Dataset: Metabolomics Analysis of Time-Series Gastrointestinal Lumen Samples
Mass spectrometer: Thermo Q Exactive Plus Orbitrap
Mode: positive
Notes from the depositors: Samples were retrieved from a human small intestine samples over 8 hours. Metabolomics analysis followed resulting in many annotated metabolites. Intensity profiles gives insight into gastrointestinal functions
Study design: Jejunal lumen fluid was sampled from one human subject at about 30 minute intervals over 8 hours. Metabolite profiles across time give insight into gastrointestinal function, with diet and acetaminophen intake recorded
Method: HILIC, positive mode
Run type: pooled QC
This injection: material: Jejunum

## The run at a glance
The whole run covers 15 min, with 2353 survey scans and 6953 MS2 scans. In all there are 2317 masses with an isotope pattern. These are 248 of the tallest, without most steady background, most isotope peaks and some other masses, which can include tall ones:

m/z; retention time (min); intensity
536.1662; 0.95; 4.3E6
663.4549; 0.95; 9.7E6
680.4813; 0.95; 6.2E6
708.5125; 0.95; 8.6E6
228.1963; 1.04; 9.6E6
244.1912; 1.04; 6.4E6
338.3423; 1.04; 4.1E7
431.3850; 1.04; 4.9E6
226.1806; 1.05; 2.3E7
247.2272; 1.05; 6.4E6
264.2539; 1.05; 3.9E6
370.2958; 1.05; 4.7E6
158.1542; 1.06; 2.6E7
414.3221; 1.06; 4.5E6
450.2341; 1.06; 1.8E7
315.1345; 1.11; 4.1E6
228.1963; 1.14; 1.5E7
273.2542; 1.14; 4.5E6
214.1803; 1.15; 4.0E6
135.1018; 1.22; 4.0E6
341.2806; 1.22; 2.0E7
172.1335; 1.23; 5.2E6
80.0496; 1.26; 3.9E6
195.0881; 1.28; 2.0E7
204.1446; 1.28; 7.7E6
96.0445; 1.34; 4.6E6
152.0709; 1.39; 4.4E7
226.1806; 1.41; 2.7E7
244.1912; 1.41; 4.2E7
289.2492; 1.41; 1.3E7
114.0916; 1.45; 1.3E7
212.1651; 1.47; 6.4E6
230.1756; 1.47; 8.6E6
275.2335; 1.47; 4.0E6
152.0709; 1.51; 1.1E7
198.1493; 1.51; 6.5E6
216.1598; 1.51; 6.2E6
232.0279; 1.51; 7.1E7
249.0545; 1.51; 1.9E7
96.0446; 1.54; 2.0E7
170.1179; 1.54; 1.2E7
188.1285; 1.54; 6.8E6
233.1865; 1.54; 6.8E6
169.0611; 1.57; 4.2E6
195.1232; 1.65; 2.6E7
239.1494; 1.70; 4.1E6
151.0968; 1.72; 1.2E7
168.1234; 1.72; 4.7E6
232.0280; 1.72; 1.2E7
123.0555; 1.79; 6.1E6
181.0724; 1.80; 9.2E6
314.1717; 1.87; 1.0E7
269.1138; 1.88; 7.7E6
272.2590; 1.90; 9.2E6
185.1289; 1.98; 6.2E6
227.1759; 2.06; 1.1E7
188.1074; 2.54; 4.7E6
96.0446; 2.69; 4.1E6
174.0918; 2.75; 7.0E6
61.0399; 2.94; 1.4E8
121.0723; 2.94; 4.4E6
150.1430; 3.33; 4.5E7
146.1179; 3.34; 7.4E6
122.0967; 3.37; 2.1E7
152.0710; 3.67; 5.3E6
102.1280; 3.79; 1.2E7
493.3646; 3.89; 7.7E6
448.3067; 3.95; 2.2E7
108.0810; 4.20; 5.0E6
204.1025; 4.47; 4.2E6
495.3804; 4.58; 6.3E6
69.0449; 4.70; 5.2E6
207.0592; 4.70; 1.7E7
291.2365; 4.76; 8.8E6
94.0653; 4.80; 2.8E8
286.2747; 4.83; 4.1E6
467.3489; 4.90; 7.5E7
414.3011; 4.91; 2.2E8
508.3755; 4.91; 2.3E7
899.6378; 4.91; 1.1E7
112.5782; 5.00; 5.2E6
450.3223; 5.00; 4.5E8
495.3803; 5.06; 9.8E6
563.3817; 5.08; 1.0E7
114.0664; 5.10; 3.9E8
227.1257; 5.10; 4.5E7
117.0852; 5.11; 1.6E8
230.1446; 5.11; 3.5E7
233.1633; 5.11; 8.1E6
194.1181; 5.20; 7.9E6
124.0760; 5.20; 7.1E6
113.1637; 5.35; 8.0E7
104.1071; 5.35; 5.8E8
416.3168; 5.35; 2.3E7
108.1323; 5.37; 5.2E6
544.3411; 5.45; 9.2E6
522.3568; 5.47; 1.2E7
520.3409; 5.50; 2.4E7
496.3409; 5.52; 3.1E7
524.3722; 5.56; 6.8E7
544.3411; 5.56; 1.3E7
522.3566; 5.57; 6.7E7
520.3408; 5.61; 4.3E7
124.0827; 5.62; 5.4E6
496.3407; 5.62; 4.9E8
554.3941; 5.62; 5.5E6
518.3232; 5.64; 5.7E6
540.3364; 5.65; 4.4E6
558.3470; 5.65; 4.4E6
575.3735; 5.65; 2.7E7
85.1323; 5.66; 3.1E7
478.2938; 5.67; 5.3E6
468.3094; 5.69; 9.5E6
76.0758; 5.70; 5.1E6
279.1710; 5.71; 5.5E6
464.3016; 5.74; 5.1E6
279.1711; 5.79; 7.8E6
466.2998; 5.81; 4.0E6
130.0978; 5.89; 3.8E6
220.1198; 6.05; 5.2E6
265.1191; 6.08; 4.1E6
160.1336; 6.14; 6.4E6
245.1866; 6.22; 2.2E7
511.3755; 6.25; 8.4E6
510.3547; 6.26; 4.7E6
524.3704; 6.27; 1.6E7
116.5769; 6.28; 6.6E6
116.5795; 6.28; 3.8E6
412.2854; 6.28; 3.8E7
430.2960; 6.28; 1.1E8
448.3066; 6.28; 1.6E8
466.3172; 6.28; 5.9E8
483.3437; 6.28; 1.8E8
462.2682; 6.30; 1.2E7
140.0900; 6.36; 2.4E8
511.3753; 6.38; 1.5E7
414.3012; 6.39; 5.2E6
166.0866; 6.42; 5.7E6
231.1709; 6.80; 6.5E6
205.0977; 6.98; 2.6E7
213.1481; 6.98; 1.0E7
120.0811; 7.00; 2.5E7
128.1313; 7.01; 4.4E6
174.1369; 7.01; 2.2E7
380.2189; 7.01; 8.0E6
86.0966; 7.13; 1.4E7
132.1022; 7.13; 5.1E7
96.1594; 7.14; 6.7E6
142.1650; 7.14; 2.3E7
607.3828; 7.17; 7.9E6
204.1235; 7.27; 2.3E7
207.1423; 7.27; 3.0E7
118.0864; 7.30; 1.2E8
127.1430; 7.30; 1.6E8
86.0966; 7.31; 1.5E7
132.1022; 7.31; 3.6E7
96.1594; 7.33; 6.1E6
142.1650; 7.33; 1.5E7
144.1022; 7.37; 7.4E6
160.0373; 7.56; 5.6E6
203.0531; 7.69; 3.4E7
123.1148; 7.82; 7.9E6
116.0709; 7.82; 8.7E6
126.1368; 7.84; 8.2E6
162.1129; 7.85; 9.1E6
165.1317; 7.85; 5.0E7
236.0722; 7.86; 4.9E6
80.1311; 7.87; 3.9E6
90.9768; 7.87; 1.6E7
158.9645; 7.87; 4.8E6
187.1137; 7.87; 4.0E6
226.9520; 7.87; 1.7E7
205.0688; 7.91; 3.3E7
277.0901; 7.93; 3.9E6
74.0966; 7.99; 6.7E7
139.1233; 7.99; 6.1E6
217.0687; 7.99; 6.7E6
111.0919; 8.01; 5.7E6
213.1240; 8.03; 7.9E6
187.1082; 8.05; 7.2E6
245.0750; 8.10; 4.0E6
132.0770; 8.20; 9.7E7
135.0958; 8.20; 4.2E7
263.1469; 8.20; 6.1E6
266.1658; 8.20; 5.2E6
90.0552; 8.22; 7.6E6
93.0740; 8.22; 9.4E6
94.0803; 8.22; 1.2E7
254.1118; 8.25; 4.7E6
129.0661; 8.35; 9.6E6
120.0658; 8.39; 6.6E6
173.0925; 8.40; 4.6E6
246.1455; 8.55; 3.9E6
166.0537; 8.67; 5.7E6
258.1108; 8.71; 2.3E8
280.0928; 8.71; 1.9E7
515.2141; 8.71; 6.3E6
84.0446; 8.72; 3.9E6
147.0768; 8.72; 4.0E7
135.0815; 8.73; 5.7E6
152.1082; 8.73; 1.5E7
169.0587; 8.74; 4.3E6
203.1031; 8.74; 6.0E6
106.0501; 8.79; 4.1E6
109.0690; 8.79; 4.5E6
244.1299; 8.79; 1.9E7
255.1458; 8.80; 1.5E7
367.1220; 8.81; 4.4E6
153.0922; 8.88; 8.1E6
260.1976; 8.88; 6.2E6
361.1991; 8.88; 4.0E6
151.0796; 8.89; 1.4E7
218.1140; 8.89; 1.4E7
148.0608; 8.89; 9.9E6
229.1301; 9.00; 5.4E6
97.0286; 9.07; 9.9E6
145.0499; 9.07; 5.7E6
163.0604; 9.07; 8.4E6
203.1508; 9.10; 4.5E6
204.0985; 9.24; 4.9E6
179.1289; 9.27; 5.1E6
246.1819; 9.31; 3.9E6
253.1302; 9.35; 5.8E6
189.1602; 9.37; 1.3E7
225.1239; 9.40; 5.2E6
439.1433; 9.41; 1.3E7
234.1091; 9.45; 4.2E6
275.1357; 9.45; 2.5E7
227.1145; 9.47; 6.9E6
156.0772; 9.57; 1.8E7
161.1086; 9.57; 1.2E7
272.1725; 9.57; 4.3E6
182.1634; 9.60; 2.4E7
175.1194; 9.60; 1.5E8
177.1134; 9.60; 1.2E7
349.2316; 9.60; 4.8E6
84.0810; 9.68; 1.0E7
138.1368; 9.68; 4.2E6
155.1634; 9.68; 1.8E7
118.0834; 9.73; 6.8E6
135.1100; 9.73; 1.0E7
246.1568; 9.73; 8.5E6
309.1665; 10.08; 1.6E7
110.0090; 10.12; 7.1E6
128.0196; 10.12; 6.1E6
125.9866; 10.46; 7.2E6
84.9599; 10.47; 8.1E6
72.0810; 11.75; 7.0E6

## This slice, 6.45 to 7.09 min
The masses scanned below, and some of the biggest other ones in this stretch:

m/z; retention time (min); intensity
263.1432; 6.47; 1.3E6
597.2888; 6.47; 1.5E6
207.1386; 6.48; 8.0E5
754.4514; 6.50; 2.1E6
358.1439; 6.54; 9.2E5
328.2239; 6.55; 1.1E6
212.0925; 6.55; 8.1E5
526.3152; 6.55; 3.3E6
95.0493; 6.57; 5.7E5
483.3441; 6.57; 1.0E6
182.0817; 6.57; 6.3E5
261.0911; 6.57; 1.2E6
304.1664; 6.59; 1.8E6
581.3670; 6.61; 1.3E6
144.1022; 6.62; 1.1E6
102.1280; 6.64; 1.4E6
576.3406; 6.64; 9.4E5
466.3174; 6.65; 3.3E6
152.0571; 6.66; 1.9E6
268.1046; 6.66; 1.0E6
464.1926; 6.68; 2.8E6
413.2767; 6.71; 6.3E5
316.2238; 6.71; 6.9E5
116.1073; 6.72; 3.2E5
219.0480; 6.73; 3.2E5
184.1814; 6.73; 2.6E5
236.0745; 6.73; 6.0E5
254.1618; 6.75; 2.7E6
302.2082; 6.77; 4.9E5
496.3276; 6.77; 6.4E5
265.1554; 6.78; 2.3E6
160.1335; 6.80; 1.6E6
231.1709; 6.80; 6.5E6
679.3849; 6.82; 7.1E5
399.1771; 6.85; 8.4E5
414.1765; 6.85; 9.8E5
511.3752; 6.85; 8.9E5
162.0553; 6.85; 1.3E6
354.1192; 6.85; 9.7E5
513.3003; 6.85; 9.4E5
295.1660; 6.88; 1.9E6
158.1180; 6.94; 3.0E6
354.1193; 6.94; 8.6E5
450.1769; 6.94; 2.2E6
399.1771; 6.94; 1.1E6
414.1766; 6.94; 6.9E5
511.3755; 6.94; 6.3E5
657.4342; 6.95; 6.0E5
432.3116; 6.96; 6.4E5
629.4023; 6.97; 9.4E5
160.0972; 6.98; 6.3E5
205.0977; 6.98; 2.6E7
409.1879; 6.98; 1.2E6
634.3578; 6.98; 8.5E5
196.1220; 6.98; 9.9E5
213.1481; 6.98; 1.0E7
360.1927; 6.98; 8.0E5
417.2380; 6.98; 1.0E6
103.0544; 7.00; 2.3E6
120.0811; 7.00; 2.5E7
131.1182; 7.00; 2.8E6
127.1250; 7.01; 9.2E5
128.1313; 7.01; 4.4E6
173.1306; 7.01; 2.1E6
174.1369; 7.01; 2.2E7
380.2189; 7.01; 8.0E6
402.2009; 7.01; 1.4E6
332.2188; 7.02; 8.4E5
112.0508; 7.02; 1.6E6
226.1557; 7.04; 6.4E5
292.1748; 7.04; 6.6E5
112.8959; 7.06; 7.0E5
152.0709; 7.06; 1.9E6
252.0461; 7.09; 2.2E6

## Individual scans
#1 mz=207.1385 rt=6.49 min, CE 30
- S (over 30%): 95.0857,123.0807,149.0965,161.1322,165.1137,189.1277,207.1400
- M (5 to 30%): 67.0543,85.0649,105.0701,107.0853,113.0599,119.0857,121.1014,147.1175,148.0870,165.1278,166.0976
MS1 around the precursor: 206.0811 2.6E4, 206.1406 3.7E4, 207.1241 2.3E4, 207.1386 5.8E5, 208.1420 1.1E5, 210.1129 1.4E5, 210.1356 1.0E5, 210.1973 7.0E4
Precursor loses H2O to 189.1277, C2H2O to 165.1278, CH2O2 to 161.1322, C2H4O2 to 147.1175. Candidate ion formulas, none certain: C13H19O2+ 0.95. Under C13H19O2+: assigned ions: 189.1277 C13H17O+, 165.1278 C11H17O+, 161.1322 C12H17+, 149.0965 C10H13O+, 147.1175 C11H15+, 123.0807 C8H11O+, 121.1014 C9H13+, 119.0857 C9H11+, 113.0599 C6H9O2+, 107.0853 C8H11+, 105.0701 C8H9+, 95.0857 C7H11+, 85.0649 C5H9O+, 67.0543 C5H7+. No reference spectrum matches.

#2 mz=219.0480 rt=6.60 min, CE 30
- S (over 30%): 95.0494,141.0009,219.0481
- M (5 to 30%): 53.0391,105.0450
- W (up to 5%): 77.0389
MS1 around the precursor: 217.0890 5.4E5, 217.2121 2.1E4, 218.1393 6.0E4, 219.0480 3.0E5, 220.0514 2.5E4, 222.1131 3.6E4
Ion C12H11O2S+, likely [M+H]+ of C12H10O2S; structure open. Confidence 1.00. Likely class: Benzene and substituted derivatives.
Peak assignments:
- 53.0391 C4H5+
- 95.0494 C6H7O+
- 141.0009 C6H5O2S+ (loss of C6H6)
- 219.0481 C12H11O2S+ (precursor)
Possible structures for C12H10O2S [M+H]+ (probability):
- Diphenylsulfone, O=S(=O)(c1ccccc1)c1ccccc1: 45%
- not listed: 55%

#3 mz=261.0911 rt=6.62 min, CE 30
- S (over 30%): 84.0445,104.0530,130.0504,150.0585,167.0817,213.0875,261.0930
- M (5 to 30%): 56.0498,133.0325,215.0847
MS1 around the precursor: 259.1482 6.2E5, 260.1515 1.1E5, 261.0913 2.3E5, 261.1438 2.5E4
[M+H]+ of PyroGlu-Met (C10H16N2O4S); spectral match. CSCCC(NC(=O)C1CCC(=O)N1)C(=O)O. Compound class: Carboxylic acids and derivatives.
Peak assignments:
- 84.0445 C4H6NO+
- 104.0530 C4H10NS+
- 130.0504 C5H8NO3+
- 133.0325 C5H9O2S+
- 150.0585 C5H12NO2S+
- 167.0817 C8H11N2O2+ (loss of C2H6O2S)
- 213.0875 C9H13N2O4+ (loss of CH4S)
- 215.0847 C9H15N2O2S+ (loss of CH2O2)
- 261.0930 C10H17N2O4S+ (precursor)

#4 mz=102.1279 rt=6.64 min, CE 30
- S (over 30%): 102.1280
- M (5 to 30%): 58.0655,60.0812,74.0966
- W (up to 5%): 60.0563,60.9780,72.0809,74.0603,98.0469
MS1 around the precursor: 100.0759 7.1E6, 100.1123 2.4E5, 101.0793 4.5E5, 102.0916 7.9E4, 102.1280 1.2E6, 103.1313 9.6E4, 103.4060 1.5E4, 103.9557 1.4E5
Ion formula C6H16N+; adduct and structure open. Confidence 1.00. Likely class: Organonitrogen compounds.
Peak assignments:
- 58.0655 C3H8N+ (loss of C3H8)
- 60.0812 C3H10N+ (loss of C3H6)
- 72.0809 C4H10N+ (loss of C2H6)
- 74.0966 C4H12N+ (loss of C2H4)
- 102.1280 C6H16N+ (precursor)

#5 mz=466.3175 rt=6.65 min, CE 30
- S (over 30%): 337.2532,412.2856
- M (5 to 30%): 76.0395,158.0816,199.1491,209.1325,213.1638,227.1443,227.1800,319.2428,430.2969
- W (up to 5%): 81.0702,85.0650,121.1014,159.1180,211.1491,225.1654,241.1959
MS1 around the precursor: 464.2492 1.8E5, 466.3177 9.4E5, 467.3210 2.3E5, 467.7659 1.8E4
C26H43NO6, seen as [M+H]+. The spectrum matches glycocholic acid, C1C2C(C(O)CC3CC(O)CCC32C)C2CCC(C(C)CCC(=O)NCC(=O)O)C2(C)C1O (MSI level 2). Compound class: Lipids and lipid-like molecules > Steroids and steroid derivatives.
Peak assignments:
- 76.0395 C2H6NO2+
- 158.0816 C7H12NO3+
- 159.1180 C12H15+
- 199.1491 C15H19+
- 209.1325 C16H17+
- 213.1638 C16H21+
- 227.1443 C16H19O+
- 227.1800 C17H23+
- 241.1959 C18H25+
- 319.2428 C24H31+
- 337.2532 C24H33O+
- 412.2856 C26H38NO3+ (loss of 3 H2O)
- 430.2969 C26H40NO4+ (loss of 2 H2O)

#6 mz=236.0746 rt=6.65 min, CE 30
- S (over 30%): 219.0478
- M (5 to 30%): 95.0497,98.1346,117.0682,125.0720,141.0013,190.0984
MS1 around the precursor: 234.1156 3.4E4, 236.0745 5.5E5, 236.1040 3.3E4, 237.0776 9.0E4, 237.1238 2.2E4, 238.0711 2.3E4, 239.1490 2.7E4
Diphenylsulfone, O=S(=O)(c1ccccc1)c1ccccc1; C12H10O2S, [M+NH4]+. No standard was run. Confidence 0.94. Likely class: Benzene and substituted derivatives.
Peak assignments:
- 95.0497 C6H7O+
- 141.0013 C6H5O2S+ (loss of C6H9N)
- 219.0478 C12H11O2S+ (loss of NH3)
Possible structures for C12H10O2S [M+NH4]+ (probability):
- Diphenylsulfone, O=S(=O)(c1ccccc1)c1ccccc1: 94%
- not listed: 6%

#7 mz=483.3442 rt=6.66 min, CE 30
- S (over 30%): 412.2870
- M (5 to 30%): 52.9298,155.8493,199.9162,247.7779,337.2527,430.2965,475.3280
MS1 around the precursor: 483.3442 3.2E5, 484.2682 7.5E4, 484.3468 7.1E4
Ion formula C26H47N2O6+; adduct and structure open.

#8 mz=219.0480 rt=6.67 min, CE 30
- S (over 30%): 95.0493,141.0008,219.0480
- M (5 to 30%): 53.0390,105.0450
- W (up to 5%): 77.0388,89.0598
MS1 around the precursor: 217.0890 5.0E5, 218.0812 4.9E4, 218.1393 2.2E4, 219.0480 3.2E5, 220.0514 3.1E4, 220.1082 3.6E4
Ion formula C12H11O2S+; adduct and structure open. Confidence 1.00. Likely class: Benzene and substituted derivatives.
Peak assignments:
- 53.0390 C4H5+
- 95.0493 C6H7O+
- 141.0008 C6H5O2S+ (loss of C6H6)
- 219.0480 C12H11O2S+ (precursor)

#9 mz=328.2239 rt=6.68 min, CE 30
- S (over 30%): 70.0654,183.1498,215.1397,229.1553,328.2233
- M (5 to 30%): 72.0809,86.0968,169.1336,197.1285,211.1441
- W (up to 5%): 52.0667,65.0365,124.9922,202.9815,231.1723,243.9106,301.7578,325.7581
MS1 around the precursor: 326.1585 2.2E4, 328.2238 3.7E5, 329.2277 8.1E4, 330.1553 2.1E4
Ion C16H30N3O4+, likely [M+H]+ of C16H29N3O4; structure open. Confidence 0.98.
Peak assignments:
- 70.0654 C4H8N+
- 72.0809 C4H10N+
- 86.0968 C5H12N+
- 169.1336 C9H17N2O+
- 183.1498 C10H19N2O+
- 197.1285 C10H17N2O2+
- 211.1441 C11H19N2O2+
- 215.1397 C10H19N2O3+
- 229.1553 C11H21N2O3+ (loss of C5H9NO)
- 328.2233 C16H30N3O4+ (precursor)
Possible structures for C16H29N3O4 [M+H]+ (probability):
- Ile-Pro-Val, CCC(C)C(N)C(=O)N1CCCC1C(=O)NC(C(=O)O)C(C)C: 28%
- Leu-Pro-Val, CC(C)CC(N)C(=O)N1CCCC1C(=O)NC(C(=O)O)C(C)C: 10%
- CCC(C)C(NC(=O)C1CCCN1C(=O)C(N)C(C)C)C(=O)O: 3%
- not listed: 59%

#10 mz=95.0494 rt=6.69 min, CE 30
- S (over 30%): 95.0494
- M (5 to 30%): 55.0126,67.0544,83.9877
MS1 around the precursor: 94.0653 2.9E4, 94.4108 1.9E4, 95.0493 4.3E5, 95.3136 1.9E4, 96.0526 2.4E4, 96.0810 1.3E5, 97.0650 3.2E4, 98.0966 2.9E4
Ion formula C6H7O+; adduct and structure open. Confidence 0.93.
Peak assignments:
- 67.0544 C5H7+ (loss of CO)
- 95.0494 C6H7O+ (precursor)

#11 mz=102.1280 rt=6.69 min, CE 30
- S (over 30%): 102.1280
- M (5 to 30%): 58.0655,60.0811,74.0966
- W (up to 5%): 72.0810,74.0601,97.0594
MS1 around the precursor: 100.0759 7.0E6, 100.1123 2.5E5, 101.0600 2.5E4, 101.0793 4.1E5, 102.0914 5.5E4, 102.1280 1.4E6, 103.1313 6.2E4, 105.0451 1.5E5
Ion formula C6H16N+; adduct and structure open. Confidence 1.00. Likely class: Organonitrogen compounds.
Peak assignments:
- 58.0655 C3H8N+ (loss of C3H8)
- 60.0811 C3H10N+ (loss of C3H6)
- 72.0810 C4H10N+ (loss of C2H6)
- 74.0966 C4H12N+ (loss of C2H4)
- 102.1280 C6H16N+ (precursor)

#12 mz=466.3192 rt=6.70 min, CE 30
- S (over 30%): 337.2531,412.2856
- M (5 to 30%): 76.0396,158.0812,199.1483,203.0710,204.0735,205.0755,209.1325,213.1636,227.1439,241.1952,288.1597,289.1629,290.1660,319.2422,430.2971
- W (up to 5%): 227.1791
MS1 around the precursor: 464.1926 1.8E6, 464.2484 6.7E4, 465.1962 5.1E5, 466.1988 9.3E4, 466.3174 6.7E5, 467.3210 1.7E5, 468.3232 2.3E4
Tentative: glycocholic acid (C26H43NO6, [M+H]+), CC(CCC(=O)NCC(=O)O)C1CCC2C3C(O)CC4CC(O)CCC4(C)C3CC(O)C12C, or a close isomer. (Lipids and lipid-like molecules > Steroids and steroid derivatives).
Peak assignments:
- 76.0396 C2H6NO2+
- 158.0812 C7H12NO3+
- 199.1483 C15H19+
- 209.1325 C16H17+
- 213.1636 C16H21+
- 227.1439 C16H19O+
- 227.1791 C17H23+
- 241.1952 C18H25+
- 319.2422 C24H31+
- 337.2531 C24H33O+
- 412.2856 C26H38NO3+ (loss of 3 H2O)
- 430.2971 C26H40NO4+ (loss of 2 H2O)

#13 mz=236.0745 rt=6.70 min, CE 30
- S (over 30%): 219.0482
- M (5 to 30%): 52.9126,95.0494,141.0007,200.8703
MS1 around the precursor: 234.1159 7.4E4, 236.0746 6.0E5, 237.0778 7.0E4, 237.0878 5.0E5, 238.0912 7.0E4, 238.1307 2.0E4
Diphenylsulfone, O=S(=O)(c1ccccc1)c1ccccc1; C12H10O2S, [M+NH4]+. No standard was run. Confidence 0.95. Likely class: Benzene and substituted derivatives.
Peak assignments:
- 95.0494 C6H7O+
- 141.0007 C6H5O2S+ (loss of C6H9N)
- 219.0482 C12H11O2S+ (loss of NH3)
Possible structures for C12H10O2S [M+NH4]+ (probability):
- Diphenylsulfone, O=S(=O)(c1ccccc1)c1ccccc1: 95%
- not listed: 5%

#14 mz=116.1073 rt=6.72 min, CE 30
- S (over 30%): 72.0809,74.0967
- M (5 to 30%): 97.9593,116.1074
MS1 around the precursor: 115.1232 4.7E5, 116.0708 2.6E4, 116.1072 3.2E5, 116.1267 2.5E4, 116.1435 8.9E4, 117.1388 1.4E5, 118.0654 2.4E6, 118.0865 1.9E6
Ion formula C6H14NO+; adduct and structure open. Confidence 1.00.
Peak assignments:
- 72.0809 C4H10N+ (loss of C2H4O)
- 74.0967 C4H12N+ (loss of C2H2O)
- 116.1074 C6H14NO+ (precursor)

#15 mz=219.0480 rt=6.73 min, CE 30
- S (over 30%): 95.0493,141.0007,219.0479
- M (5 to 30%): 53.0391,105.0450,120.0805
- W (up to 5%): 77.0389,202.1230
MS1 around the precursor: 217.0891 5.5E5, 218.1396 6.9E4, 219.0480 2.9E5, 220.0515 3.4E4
Ion C12H11O2S+, likely [M+H]+ of C12H10O2S; structure open. Confidence 1.00. Likely class: Benzene and substituted derivatives.
Peak assignments:
- 53.0391 C4H5+
- 95.0493 C6H7O+
- 141.0007 C6H5O2S+ (loss of C6H6)
- 219.0479 C12H11O2S+ (precursor)
Possible structures for C12H10O2S [M+H]+ (probability):
- Diphenylsulfone, O=S(=O)(c1ccccc1)c1ccccc1: 45%
- not listed: 55%

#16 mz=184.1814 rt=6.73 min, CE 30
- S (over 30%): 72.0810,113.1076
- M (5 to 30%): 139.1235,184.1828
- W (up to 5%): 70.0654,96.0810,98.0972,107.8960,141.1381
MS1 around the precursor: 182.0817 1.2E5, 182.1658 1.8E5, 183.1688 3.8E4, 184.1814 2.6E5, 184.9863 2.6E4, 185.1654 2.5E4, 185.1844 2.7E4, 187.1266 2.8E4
Ion formula C10H22N3+; adduct and structure open. Confidence 1.00.
Peak assignments:
- 72.0810 C4H10N+
- 96.0810 C6H10N+ (loss of C4H12N2)
- 113.1076 C6H13N2+ (loss of C4H9N)
- 139.1235 C8H15N2+ (loss of C2H7N)
- 184.1828 C10H22N3+ (precursor)

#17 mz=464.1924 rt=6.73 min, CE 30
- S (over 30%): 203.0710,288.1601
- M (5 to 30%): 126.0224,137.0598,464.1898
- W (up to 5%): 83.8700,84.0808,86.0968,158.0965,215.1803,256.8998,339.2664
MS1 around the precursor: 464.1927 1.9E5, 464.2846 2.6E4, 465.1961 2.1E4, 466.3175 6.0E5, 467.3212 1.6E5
Ion C23H30NO9+, likely [M+H]+ of C23H29NO9; structure open. Confidence 0.97. Likely class: Organooxygen compounds.
Peak assignments:
- 137.0598 C8H9O2+
- 203.0710 C12H11O3+
- 288.1601 C17H22NO3+
- 464.1898 C23H30NO9+ (precursor)
Possible structures for C23H29NO9 [M+H]+ (probability):
- COc1cc(C=CC=CC(=O)N2CCCCC2)ccc1OC1OC(C(=O)O)C(O)C(O)C1O (in silico): 21%
- COc1ccc(C=CC=CC(=O)N2CCCCC2)cc1OC1OC(C(=O)O)C(O)C(O)C1O (in silico): 3%
- not listed: 76%

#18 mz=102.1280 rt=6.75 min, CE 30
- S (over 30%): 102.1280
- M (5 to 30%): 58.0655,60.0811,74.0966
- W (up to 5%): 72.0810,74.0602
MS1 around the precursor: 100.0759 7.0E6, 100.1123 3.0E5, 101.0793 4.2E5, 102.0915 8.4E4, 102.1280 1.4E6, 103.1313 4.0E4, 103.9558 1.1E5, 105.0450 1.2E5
Ion formula C6H16N+; adduct and structure open. Confidence 1.00. Likely class: Organonitrogen compounds.
Peak assignments:
- 58.0655 C3H8N+ (loss of C3H8)
- 60.0811 C3H10N+ (loss of C3H6)
- 72.0810 C4H10N+ (loss of C2H6)
- 74.0966 C4H12N+ (loss of C2H4)
- 102.1280 C6H16N+ (precursor)

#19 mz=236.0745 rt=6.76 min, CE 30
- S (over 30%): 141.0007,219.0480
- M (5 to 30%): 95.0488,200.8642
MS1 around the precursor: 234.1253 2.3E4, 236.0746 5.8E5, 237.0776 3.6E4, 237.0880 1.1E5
Diphenylsulfone, O=S(=O)(c1ccccc1)c1ccccc1; C12H10O2S, [M+NH4]+. No standard was run. Confidence 0.95. Likely class: Benzene and substituted derivatives.
Peak assignments:
- 95.0488 C6H7O+
- 141.0007 C6H5O2S+ (loss of C6H9N)
- 219.0480 C12H11O2S+ (loss of NH3)
Possible structures for C12H10O2S [M+NH4]+ (probability):
- Diphenylsulfone, O=S(=O)(c1ccccc1)c1ccccc1: 95%
- not listed: 5%

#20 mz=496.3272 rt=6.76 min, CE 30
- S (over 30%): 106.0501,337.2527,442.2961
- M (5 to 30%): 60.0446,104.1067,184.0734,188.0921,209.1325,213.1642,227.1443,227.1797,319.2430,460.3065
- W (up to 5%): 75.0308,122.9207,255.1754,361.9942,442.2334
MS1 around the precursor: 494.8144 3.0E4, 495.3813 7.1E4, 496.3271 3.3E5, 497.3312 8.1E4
C27H45NO7, [M+H]+: Ser-CA or an isomer (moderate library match). CC(CCC(=O)NC(CO)C(=O)O)C1CCC2C3C(O)CC4CC(O)CCC4(C)C3CC(O)C12C. Belongs to Lipids and lipid-like molecules > Steroids and steroid derivatives.
Peak assignments:
- 106.0501 C3H8NO3+
- 188.0921 C8H14NO4+
- 209.1325 C16H17+
- 213.1642 C16H21+
- 227.1443 C16H19O+
- 227.1797 C17H23+
- 255.1754 C18H23O+
- 319.2430 C24H31+
- 337.2527 C24H33O+
- 442.2961 C27H40NO4+ (loss of 3 H2O)
- 460.3065 C27H42NO5+ (loss of 2 H2O)

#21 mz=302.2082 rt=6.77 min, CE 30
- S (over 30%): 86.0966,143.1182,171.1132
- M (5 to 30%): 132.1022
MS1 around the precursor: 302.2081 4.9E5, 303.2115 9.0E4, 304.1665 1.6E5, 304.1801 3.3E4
Ion C14H28N3O4+, likely [M+H]+ of C14H27N3O4; structure open. Confidence 0.98.
Peak assignments:
- 86.0966 C5H12N+
- 132.1022 C6H14NO2+
- 143.1182 C7H15N2O+
- 171.1132 C8H15N2O2+
Possible structures for C14H27N3O4 [M+H]+ (probability):
- Gly-Ile-Ile, CCC(C)C(NC(=O)C(NC(=O)CN)C(C)CC)C(=O)O: 17%
- Gly-Leu-Ile, CCC(C)C(NC(=O)C(CC(C)C)NC(=O)CN)C(=O)O: 5%
- Gly-Ile-Leu, CCC(C)C(NC(=O)CN)C(=O)NC(CC(C)C)C(=O)O: 4%
- not listed: 74%

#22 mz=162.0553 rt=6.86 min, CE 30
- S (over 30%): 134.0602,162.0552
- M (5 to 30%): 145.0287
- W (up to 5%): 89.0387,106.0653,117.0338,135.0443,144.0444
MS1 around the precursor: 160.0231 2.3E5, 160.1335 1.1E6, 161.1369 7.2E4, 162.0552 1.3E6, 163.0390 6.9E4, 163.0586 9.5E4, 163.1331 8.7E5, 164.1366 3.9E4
Ion formula C9H8NO2+; adduct and structure open. Possibly formed in the source. Confidence 1.00.
Peak assignments:
- 106.0653 C7H8N+ (loss of C2O2)
- 117.0338 C8H5O+ (loss of CH3NO)
- 134.0602 C8H8NO+ (loss of CO)
- 144.0444 C9H6NO+ (loss of H2O)
- 145.0287 C9H5O2+ (loss of NH3)
- 162.0552 C9H8NO2+ (precursor)

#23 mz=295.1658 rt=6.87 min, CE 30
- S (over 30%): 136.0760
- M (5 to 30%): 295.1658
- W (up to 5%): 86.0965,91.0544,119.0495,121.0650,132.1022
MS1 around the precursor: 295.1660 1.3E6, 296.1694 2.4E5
[M+H]+ of C15H22N2O4: H-Tyr-Leu-OH, CC(C)CC(NC(=O)C(N)Cc1ccc(O)cc1)C(=O)O, or an isomer much like it. Confidence 0.94. Likely class: Carboxylic acids and derivatives.
Peak assignments:
- 136.0760 C8H10NO+
- 295.1658 C15H23N2O4+ (precursor)
Possible structures for C15H22N2O4 [M+H]+ (probability):
- H-Tyr-Leu-OH, CC(C)CC(NC(=O)C(N)Cc1ccc(O)cc1)C(=O)O: 40%
- H-Tyr-Ile-OH, CCC(C)C(NC(=O)C(N)Cc1ccc(O)cc1)C(=O)O: 9%
- not listed: 51%

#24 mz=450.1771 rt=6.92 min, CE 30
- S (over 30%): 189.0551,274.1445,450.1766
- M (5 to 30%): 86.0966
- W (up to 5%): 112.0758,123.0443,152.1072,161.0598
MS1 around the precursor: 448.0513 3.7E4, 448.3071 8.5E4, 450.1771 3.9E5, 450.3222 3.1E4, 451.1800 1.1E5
Ion formula C22H28NO9+; adduct and structure open. Confidence 0.98. Likely class: Organooxygen compounds.
Peak assignments:
- 86.0966 C5H12N+
- 189.0551 C11H9O3+
- 274.1445 C16H20NO3+
- 450.1766 C22H28NO9+ (precursor)

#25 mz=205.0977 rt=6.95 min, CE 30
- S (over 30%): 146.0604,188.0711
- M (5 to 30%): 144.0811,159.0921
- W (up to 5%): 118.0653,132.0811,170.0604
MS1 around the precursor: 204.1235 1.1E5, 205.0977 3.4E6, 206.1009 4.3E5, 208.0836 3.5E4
Tryptophan, C11H12N2O2, [M+H]+, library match (level 2). SMILES NC(Cc1c[nH]c2ccccc12)C(=O)O Ambiguous: O=C(O)CNCc1c[nH]c2ccccc12 fits too. Belongs to Indoles and derivatives.
Peak assignments:
- 118.0653 C8H8N+ (loss of C3H5NO2)
- 132.0811 C9H10N+ (loss of C2H3NO2)
- 144.0811 C10H10N+ (loss of CH3NO2)
- 146.0604 C9H8NO+ (loss of C2H5NO)
- 159.0921 C10H11N2+ (loss of CH2O2)
- 170.0604 C11H8NO+ (loss of H2O + NH3)
- 188.0711 C11H10NO2+ (loss of NH3)

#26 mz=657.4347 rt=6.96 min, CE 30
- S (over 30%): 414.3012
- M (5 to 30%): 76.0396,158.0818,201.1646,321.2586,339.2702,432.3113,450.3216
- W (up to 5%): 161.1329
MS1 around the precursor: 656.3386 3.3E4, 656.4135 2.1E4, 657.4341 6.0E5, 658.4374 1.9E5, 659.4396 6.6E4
Small ions: 158.0818 C7H12NO3+, 76.0396 C2H6NO2+. No confident formula. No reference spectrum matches.

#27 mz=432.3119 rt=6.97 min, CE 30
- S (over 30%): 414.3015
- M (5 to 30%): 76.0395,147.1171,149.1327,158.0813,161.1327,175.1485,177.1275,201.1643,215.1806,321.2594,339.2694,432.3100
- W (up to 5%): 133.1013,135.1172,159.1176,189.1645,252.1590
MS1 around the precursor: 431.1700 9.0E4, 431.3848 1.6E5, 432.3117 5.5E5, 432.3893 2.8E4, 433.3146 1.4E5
Ion formula C26H42NO4+; adduct and structure open. Confidence 1.00. Likely class: Steroids and steroid derivatives.
Peak assignments:
- 76.0395 C2H6NO2+
- 135.1172 C10H15+
- 147.1171 C11H15+
- 149.1327 C11H17+
- 158.0813 C7H12NO3+
- 161.1327 C12H17+
- 175.1485 C13H19+
- 177.1275 C12H17O+
- 189.1645 C14H21+
- 201.1643 C15H21+
- 215.1806 C16H23+
- 321.2594 C24H33+
- 339.2694 C24H35O+ (loss of C2H7NO3)
- 414.3015 C26H40NO3+ (loss of H2O)
- 432.3100 C26H42NO4+ (precursor)

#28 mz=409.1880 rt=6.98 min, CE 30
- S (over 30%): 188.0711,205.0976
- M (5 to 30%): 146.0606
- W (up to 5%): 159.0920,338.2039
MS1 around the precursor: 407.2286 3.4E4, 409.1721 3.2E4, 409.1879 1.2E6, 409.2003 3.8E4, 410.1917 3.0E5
Appears at about the same time as scan 25, and together they fit one molecule, C11H12N2O2, as [M+H]+ there and [2M+H]+ here. So this ion is probably C22H25N4O4+.
Peak assignments:
- 146.0606 C9H8NO+
- 188.0711 C11H10NO2+
- 205.0976 C11H13N2O2+

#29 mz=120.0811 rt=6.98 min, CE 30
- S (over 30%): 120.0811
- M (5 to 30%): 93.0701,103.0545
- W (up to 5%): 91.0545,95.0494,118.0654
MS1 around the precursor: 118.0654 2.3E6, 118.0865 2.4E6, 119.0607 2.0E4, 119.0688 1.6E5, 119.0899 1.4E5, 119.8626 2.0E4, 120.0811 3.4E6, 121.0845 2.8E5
Ion formula C8H10N+; adduct and structure open. Possibly formed in the source. Confidence 1.00.
Peak assignments:
- 91.0545 C7H7+ (loss of CH3N)
- 93.0701 C7H9+ (loss of HCN)
- 103.0545 C8H7+ (loss of NH3)
- 120.0811 C8H10N+ (precursor)

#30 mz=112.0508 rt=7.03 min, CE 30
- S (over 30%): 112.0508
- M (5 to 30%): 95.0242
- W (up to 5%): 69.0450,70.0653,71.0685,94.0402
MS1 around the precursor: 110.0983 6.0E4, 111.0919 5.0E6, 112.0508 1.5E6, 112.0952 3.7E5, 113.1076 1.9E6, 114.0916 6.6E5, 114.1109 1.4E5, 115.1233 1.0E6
Ion formula C4H6N3O+; adduct and structure open. Confidence 1.00. Likely class: Diazines.
Peak assignments:
- 69.0450 C3H5N2+ (loss of HNCO)
- 94.0402 C4H4N3+ (loss of H2O)
- 95.0242 C4H3N2O+ (loss of NH3)
- 112.0508 C4H6N3O+ (precursor)

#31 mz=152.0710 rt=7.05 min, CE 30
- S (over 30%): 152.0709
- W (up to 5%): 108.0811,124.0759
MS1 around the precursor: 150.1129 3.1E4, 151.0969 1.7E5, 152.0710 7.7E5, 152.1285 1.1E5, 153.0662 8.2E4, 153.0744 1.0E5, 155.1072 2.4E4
Ion formula C8H10NO2+; adduct and structure open. Confidence 0.99.
Peak assignments:
- 108.0811 C7H10N+ (loss of CO2)
- 124.0759 C7H10NO+ (loss of CO)
- 152.0709 C8H10NO2+ (precursor)

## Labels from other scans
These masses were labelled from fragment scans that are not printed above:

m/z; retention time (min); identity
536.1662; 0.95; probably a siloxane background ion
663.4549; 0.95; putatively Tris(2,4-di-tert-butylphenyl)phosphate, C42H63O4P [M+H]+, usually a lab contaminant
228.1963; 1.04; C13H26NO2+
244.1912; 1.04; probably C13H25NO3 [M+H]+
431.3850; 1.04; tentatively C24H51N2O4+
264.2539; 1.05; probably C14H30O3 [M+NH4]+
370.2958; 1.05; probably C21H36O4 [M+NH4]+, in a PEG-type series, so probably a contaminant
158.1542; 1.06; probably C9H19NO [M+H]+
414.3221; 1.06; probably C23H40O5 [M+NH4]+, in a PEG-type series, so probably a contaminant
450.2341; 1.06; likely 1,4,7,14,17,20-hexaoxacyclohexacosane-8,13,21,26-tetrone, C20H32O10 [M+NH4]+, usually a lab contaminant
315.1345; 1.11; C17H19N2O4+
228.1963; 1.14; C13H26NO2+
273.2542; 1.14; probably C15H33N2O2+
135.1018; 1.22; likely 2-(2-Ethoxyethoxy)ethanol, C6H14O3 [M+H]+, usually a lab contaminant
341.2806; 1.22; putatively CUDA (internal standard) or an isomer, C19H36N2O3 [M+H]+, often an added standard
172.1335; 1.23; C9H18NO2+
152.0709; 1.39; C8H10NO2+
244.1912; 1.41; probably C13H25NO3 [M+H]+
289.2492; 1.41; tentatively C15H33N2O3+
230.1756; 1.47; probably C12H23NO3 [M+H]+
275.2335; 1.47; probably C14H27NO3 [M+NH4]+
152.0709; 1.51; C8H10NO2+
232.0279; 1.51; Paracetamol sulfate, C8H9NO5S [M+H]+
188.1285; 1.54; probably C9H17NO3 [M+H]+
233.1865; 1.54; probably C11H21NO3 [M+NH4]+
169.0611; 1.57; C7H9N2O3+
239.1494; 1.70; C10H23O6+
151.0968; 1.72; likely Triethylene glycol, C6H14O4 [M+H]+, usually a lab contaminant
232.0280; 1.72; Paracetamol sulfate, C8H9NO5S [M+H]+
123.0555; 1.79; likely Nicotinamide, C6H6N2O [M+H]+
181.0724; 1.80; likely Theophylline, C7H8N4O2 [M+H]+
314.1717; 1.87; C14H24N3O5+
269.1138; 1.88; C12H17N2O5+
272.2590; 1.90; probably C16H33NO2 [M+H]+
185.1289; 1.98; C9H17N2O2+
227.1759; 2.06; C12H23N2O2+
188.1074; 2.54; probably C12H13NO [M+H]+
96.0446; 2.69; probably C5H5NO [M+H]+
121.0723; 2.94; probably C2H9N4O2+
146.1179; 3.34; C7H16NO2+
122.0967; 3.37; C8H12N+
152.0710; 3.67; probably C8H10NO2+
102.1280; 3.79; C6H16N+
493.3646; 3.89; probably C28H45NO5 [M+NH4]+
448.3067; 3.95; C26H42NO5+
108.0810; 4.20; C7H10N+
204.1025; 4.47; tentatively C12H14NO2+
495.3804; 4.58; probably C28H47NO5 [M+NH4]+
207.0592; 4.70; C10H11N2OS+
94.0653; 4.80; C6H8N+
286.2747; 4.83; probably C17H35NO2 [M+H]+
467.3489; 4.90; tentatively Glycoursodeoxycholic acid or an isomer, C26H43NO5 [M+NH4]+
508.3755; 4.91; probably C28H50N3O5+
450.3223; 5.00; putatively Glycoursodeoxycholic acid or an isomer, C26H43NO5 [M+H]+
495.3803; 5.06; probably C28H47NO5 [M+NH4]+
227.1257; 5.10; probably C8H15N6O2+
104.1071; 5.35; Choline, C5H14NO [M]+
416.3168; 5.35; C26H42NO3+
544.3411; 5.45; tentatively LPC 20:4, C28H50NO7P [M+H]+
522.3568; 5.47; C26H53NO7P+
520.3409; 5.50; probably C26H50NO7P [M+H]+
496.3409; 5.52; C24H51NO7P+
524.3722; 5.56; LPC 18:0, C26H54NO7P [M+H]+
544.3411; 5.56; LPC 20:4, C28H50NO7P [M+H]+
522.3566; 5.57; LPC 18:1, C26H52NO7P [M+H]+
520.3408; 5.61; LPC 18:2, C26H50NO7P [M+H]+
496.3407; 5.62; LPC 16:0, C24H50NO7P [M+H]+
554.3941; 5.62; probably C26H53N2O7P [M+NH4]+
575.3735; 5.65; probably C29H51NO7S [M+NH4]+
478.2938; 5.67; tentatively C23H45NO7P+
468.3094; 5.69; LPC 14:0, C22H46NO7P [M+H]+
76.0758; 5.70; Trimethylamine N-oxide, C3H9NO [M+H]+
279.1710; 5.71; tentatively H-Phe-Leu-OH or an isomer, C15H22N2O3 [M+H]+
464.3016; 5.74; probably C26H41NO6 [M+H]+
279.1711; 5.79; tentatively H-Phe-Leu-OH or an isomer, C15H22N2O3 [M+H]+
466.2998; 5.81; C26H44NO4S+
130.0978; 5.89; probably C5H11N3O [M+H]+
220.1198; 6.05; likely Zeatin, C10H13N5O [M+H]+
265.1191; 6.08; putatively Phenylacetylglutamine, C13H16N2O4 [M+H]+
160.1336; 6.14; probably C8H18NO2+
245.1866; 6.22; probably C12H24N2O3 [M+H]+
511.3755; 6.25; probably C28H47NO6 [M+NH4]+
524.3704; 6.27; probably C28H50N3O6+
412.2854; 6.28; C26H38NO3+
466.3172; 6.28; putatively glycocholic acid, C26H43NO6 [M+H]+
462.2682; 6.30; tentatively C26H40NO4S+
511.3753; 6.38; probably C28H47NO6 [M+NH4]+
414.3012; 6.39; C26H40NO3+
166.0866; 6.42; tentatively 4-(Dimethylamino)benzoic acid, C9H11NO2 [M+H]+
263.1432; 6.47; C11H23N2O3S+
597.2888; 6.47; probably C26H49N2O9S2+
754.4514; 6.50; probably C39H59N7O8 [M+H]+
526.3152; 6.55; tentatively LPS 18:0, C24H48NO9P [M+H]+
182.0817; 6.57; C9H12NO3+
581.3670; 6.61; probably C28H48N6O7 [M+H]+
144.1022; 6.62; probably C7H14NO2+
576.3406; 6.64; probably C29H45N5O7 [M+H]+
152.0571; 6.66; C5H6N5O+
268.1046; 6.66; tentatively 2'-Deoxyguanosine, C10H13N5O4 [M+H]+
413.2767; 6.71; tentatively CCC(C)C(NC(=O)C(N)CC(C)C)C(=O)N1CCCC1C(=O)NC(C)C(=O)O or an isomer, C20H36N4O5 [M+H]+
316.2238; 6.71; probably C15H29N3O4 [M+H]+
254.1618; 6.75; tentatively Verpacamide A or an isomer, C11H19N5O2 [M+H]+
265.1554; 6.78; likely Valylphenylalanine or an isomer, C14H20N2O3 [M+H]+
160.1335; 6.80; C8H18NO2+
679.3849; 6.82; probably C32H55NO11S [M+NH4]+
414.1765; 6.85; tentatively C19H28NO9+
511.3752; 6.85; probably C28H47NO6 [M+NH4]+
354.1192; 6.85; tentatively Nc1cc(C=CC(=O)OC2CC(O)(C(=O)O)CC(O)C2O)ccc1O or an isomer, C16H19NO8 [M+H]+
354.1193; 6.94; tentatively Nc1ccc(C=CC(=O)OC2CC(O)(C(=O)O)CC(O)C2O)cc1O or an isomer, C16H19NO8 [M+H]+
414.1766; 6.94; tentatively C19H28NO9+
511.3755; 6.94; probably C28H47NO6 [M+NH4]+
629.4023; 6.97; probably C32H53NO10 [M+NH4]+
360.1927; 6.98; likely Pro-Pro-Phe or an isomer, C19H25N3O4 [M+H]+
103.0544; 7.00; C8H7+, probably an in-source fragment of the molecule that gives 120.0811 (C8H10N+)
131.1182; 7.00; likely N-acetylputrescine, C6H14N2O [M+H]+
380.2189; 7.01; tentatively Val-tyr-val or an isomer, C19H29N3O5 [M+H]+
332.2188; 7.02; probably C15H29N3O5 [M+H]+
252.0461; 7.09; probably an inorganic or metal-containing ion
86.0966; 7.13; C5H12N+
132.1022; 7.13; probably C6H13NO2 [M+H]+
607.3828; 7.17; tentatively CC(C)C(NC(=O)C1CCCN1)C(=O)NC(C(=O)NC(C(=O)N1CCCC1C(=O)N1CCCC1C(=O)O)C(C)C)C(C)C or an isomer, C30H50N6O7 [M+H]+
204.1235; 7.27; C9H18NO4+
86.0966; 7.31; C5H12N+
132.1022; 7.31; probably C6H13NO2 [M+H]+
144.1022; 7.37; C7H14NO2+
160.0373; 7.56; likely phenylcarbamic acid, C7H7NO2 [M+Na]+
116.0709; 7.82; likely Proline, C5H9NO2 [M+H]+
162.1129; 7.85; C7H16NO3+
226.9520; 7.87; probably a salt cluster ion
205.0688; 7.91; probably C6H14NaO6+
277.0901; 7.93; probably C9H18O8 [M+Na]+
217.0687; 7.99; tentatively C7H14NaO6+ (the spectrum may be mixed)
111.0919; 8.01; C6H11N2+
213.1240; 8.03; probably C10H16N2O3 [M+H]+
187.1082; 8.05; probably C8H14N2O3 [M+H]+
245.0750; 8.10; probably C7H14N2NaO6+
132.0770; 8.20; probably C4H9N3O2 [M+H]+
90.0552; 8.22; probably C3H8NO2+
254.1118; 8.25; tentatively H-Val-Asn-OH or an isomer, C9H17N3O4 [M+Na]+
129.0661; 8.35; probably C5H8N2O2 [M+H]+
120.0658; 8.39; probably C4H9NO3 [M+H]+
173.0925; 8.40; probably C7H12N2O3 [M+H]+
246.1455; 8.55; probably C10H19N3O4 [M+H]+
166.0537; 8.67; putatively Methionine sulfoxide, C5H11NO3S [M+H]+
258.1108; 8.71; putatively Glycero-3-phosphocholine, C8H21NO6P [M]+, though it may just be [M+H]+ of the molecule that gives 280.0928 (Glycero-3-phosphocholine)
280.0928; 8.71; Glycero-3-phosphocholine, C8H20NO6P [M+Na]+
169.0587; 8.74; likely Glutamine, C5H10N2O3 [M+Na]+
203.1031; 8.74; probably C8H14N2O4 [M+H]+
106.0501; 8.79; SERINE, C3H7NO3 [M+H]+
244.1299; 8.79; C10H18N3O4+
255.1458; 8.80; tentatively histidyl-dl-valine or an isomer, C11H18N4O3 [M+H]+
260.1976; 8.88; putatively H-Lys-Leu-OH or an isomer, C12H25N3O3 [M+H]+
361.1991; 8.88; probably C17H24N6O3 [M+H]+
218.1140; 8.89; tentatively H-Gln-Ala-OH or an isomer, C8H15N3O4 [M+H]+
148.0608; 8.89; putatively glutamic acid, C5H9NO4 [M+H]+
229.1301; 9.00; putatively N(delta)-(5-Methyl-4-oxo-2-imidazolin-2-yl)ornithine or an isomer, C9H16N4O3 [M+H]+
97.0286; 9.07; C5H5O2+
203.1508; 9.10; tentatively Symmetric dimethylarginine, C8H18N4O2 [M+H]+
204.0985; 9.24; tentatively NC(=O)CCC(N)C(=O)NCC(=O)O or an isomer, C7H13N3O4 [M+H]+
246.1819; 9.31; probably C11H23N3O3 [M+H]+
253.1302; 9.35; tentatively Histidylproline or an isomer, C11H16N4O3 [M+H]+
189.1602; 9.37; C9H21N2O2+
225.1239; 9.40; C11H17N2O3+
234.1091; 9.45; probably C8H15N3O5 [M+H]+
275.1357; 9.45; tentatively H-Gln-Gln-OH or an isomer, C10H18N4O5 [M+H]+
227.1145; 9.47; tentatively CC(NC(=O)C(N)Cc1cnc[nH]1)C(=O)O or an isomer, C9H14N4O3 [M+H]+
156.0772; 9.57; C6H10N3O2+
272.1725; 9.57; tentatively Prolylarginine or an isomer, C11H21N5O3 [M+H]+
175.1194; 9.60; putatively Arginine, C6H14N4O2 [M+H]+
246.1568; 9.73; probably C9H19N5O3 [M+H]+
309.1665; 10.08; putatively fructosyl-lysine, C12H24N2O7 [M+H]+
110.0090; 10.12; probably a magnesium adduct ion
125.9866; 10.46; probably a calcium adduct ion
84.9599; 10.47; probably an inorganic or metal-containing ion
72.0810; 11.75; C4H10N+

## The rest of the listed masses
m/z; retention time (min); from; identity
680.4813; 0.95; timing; probably [M+NH4]+ of the molecule that gives 663.4549 (putatively Tris(2,4-di-tert-butylphenyl)phosphate), usually a lab contaminant
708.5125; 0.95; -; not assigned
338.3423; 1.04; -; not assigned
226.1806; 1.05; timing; probably [M+H-H2O]+ of the molecule that gives 244.1912 (C13H25NO3)
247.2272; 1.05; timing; probably [M+H]+ of the molecule that gives 264.2539 (C14H30O3)
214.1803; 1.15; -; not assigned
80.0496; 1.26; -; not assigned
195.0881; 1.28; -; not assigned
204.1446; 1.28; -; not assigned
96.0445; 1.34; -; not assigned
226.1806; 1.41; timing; probably [M+H-H2O]+ of the molecule that gives 244.1912 (C13H25NO3)
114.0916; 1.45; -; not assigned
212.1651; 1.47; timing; probably [M+H-H2O]+ of the molecule that gives 230.1756 (C12H23NO3)
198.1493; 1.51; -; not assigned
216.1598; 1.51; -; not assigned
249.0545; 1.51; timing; probably [M+NH4]+ of the molecule that gives 232.0279 (Paracetamol sulfate)
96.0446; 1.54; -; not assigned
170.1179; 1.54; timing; probably [M+H-H2O]+ of the molecule that gives 188.1285 (C9H17NO3)
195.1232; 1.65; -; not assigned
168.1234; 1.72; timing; probably [M+NH4]+ of the molecule that gives 151.0968 (likely Triethylene glycol), usually a lab contaminant
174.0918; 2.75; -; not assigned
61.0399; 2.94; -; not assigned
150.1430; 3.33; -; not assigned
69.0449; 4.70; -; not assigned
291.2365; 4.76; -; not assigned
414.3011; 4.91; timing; probably [M+H-2H2O]+ of the molecule that gives 467.3489 (tentatively Glycoursodeoxycholic acid or an isomer)
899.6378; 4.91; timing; probably [2M+H]+ of the molecule that gives 467.3489 (tentatively Glycoursodeoxycholic acid or an isomer)
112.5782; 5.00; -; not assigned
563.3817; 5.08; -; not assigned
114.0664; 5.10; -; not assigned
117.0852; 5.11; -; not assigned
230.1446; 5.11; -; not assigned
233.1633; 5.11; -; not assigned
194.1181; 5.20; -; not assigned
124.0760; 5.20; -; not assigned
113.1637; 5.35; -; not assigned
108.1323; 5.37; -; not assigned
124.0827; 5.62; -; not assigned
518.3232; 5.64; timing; probably [M+Na]+ of the molecule that gives 496.3407 (LPC 16:0)
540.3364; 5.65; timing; probably [M+H-H2O]+ of the molecule that gives 575.3735 (C29H51NO7S)
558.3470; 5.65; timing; probably [M+H]+ of the molecule that gives 575.3735 (C29H51NO7S)
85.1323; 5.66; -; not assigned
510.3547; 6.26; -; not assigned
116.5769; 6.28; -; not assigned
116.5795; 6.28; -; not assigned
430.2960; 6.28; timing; probably [M+H-2H2O]+ of the molecule that gives 466.3172 (putatively glycocholic acid)
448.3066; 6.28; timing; probably [M+H-H2O]+ of the molecule that gives 466.3172 (putatively glycocholic acid)
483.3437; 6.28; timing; probably [M+NH4]+ of the molecule that gives 466.3172 (putatively glycocholic acid)
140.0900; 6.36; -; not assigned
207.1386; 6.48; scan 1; not assigned
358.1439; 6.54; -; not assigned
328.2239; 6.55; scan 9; probably C16H29N3O4 [M+H]+
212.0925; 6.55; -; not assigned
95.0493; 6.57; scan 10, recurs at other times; C6H7O+ (perhaps background, or a peak's tail)
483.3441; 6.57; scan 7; probably C26H47N2O6+
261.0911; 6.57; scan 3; putatively PyroGlu-Met, C10H16N2O4S [M+H]+
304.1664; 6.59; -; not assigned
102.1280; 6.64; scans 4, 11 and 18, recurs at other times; C6H16N+ (perhaps background, or a peak's tail)
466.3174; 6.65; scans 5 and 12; putatively glycocholic acid, C26H43NO6 [M+H]+
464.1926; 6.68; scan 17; probably C23H29NO9 [M+H]+
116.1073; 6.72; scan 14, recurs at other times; C6H14NO+ (perhaps background, or a peak's tail)
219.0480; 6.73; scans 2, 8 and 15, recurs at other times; probably C12H10O2S [M+H]+ (perhaps background, or a peak's tail)
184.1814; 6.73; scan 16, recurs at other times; C10H22N3+ (perhaps background, or a peak's tail)
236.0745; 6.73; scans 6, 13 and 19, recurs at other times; Diphenylsulfone, C12H10O2S [M+NH4]+, usually a lab contaminant (perhaps background, or a peak's tail)
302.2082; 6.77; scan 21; probably C14H27N3O4 [M+H]+
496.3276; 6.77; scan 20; tentatively Ser-CA or an isomer, C27H45NO7 [M+H]+
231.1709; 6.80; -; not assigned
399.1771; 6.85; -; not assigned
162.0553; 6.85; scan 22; C9H8NO2+
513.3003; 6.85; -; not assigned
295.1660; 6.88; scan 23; H-Tyr-Leu-OH or an isomer, C15H22N2O4 [M+H]+
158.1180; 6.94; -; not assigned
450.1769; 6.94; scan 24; C22H28NO9+
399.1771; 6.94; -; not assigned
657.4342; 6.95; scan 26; not assigned
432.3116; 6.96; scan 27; C26H42NO4+
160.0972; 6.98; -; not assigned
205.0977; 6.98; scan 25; putatively Tryptophan or an isomer, C11H12N2O2 [M+H]+
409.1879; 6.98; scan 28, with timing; probably [2M+H]+ of the molecule that gives 205.0977 (putatively Tryptophan or an isomer)
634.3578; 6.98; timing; probably [M+Na]+ of the molecule that gives 629.4023 (C32H53NO10)
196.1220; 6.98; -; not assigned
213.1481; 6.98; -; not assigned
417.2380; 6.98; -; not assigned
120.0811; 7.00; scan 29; C8H10N+
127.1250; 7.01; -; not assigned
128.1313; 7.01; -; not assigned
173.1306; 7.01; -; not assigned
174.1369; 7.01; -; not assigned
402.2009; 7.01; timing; probably [M+Na]+ of the molecule that gives 380.2189 (tentatively Val-tyr-val or an isomer)
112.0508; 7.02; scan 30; C4H6N3O+
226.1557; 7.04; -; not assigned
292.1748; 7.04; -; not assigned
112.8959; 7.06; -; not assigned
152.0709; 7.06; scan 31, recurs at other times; C8H10NO2+ (perhaps background, or a peak's tail)
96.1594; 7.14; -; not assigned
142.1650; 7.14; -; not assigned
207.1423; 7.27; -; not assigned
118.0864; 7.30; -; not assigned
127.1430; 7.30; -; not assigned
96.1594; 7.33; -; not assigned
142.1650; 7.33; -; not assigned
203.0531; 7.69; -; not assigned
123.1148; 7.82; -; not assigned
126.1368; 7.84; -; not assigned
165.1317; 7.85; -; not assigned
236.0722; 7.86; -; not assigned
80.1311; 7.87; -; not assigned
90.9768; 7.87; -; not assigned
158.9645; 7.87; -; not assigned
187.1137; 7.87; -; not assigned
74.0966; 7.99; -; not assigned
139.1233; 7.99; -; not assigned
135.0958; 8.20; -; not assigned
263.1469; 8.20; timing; probably [2M+H]+ of the molecule that gives 132.0770 (C4H9N3O2)
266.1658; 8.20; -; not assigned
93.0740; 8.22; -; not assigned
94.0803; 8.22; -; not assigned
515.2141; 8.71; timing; probably [2M+H]+ of the molecule that gives 280.0928 (Glycero-3-phosphocholine)
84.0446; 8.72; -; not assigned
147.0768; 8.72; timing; probably [M+H]+ of the molecule that gives 169.0587 (likely Glutamine)
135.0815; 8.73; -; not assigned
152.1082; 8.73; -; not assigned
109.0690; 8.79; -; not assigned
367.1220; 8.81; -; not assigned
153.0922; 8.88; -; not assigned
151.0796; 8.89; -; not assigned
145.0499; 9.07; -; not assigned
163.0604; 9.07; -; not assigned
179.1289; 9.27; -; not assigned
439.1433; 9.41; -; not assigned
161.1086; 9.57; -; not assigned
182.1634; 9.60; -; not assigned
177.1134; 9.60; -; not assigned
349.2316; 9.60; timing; probably [2M+H]+ of the molecule that gives 175.1194 (putatively Arginine)
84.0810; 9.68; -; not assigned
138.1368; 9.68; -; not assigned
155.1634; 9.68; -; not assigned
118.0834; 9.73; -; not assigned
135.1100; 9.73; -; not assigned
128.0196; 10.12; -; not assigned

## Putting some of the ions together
- At 0.95 min, 2 masses probably come from one molecule, putatively Tris(2,4-di-tert-butylphenyl)phosphate (C42H63O4P), usually a lab contaminant: 663.4549 [M+H]+ and 680.4813 [M+NH4]+.
- At 1.04 min, 2 masses probably come from one molecule, C13H25NO3: 244.1912 [M+H]+ and 226.1806 [M+H-H2O]+.
- At 1.05 min, 2 masses probably come from one molecule, C14H30O3: 264.2539 [M+NH4]+ and 247.2272 [M+H]+.
- At 1.41 min, 2 masses probably come from one molecule, C13H25NO3: 244.1912 [M+H]+ and 226.1806 [M+H-H2O]+.
- At 1.47 min, 2 masses probably come from one molecule, C12H23NO3: 230.1756 [M+H]+ and 212.1651 [M+H-H2O]+.
- At 1.51 min, 2 masses probably come from one molecule, Paracetamol sulfate (C8H9NO5S): 232.0279 [M+H]+ and 249.0545 [M+NH4]+.
- At 1.54 min, 2 masses probably come from one molecule, C9H17NO3: 188.1285 [M+H]+ and 170.1179 [M+H-H2O]+.
- At 1.72 min, 2 masses probably come from one molecule, likely Triethylene glycol (C6H14O4), usually a lab contaminant: 151.0968 [M+H]+ and 168.1234 [M+NH4]+.
- At 4.90 min, 3 masses probably come from one molecule, tentatively Glycoursodeoxycholic acid or an isomer (C26H43NO5): 467.3489 [M+NH4]+, 414.3011 [M+H-2H2O]+ and 899.6378 [2M+H]+.
- At 5.62 min, 2 masses probably come from one molecule, LPC 16:0 (C24H50NO7P): 496.3407 [M+H]+ and 518.3232 [M+Na]+.
- At 5.65 min, 3 masses probably come from one molecule, C29H51NO7S: 575.3735 [M+NH4]+, 558.3470 [M+H]+ and 540.3364 [M+H-H2O]+.
- At 6.28 min, 4 masses probably come from one molecule, putatively glycocholic acid (C26H43NO6): 466.3172 [M+H]+, 483.3437 [M+NH4]+, 448.3066 [M+H-H2O]+ and 430.2960 [M+H-2H2O]+.
- At 6.97 min, 2 masses probably come from one molecule, C32H53NO10: 629.4023 [M+NH4]+ and 634.3578 [M+Na]+.
- At 6.98 min, 2 masses probably come from one molecule, putatively Tryptophan or an isomer (C11H12N2O2): 205.0977 [M+H]+ and 409.1879 [2M+H]+.
- At 7.01 min, 2 masses probably come from one molecule, tentatively Val-tyr-val or an isomer (C19H29N3O5): 380.2189 [M+H]+ and 402.2009 [M+Na]+.
- At 8.20 min, 2 masses probably come from one molecule, C4H9N3O2: 132.0770 [M+H]+ and 263.1469 [2M+H]+.
- At 8.71 min, 2 masses probably come from one molecule, Glycero-3-phosphocholine (C8H20NO6P): 280.0928 [M+Na]+ and 515.2141 [2M+H]+.
- At 8.74 min, 2 masses probably come from one molecule, likely Glutamine (C5H10N2O3): 169.0587 [M+Na]+ and 147.0768 [M+H]+.
- At 9.60 min, 2 masses probably come from one molecule, putatively Arginine (C6H14N4O2): 175.1194 [M+H]+ and 349.2316 [2M+H]+.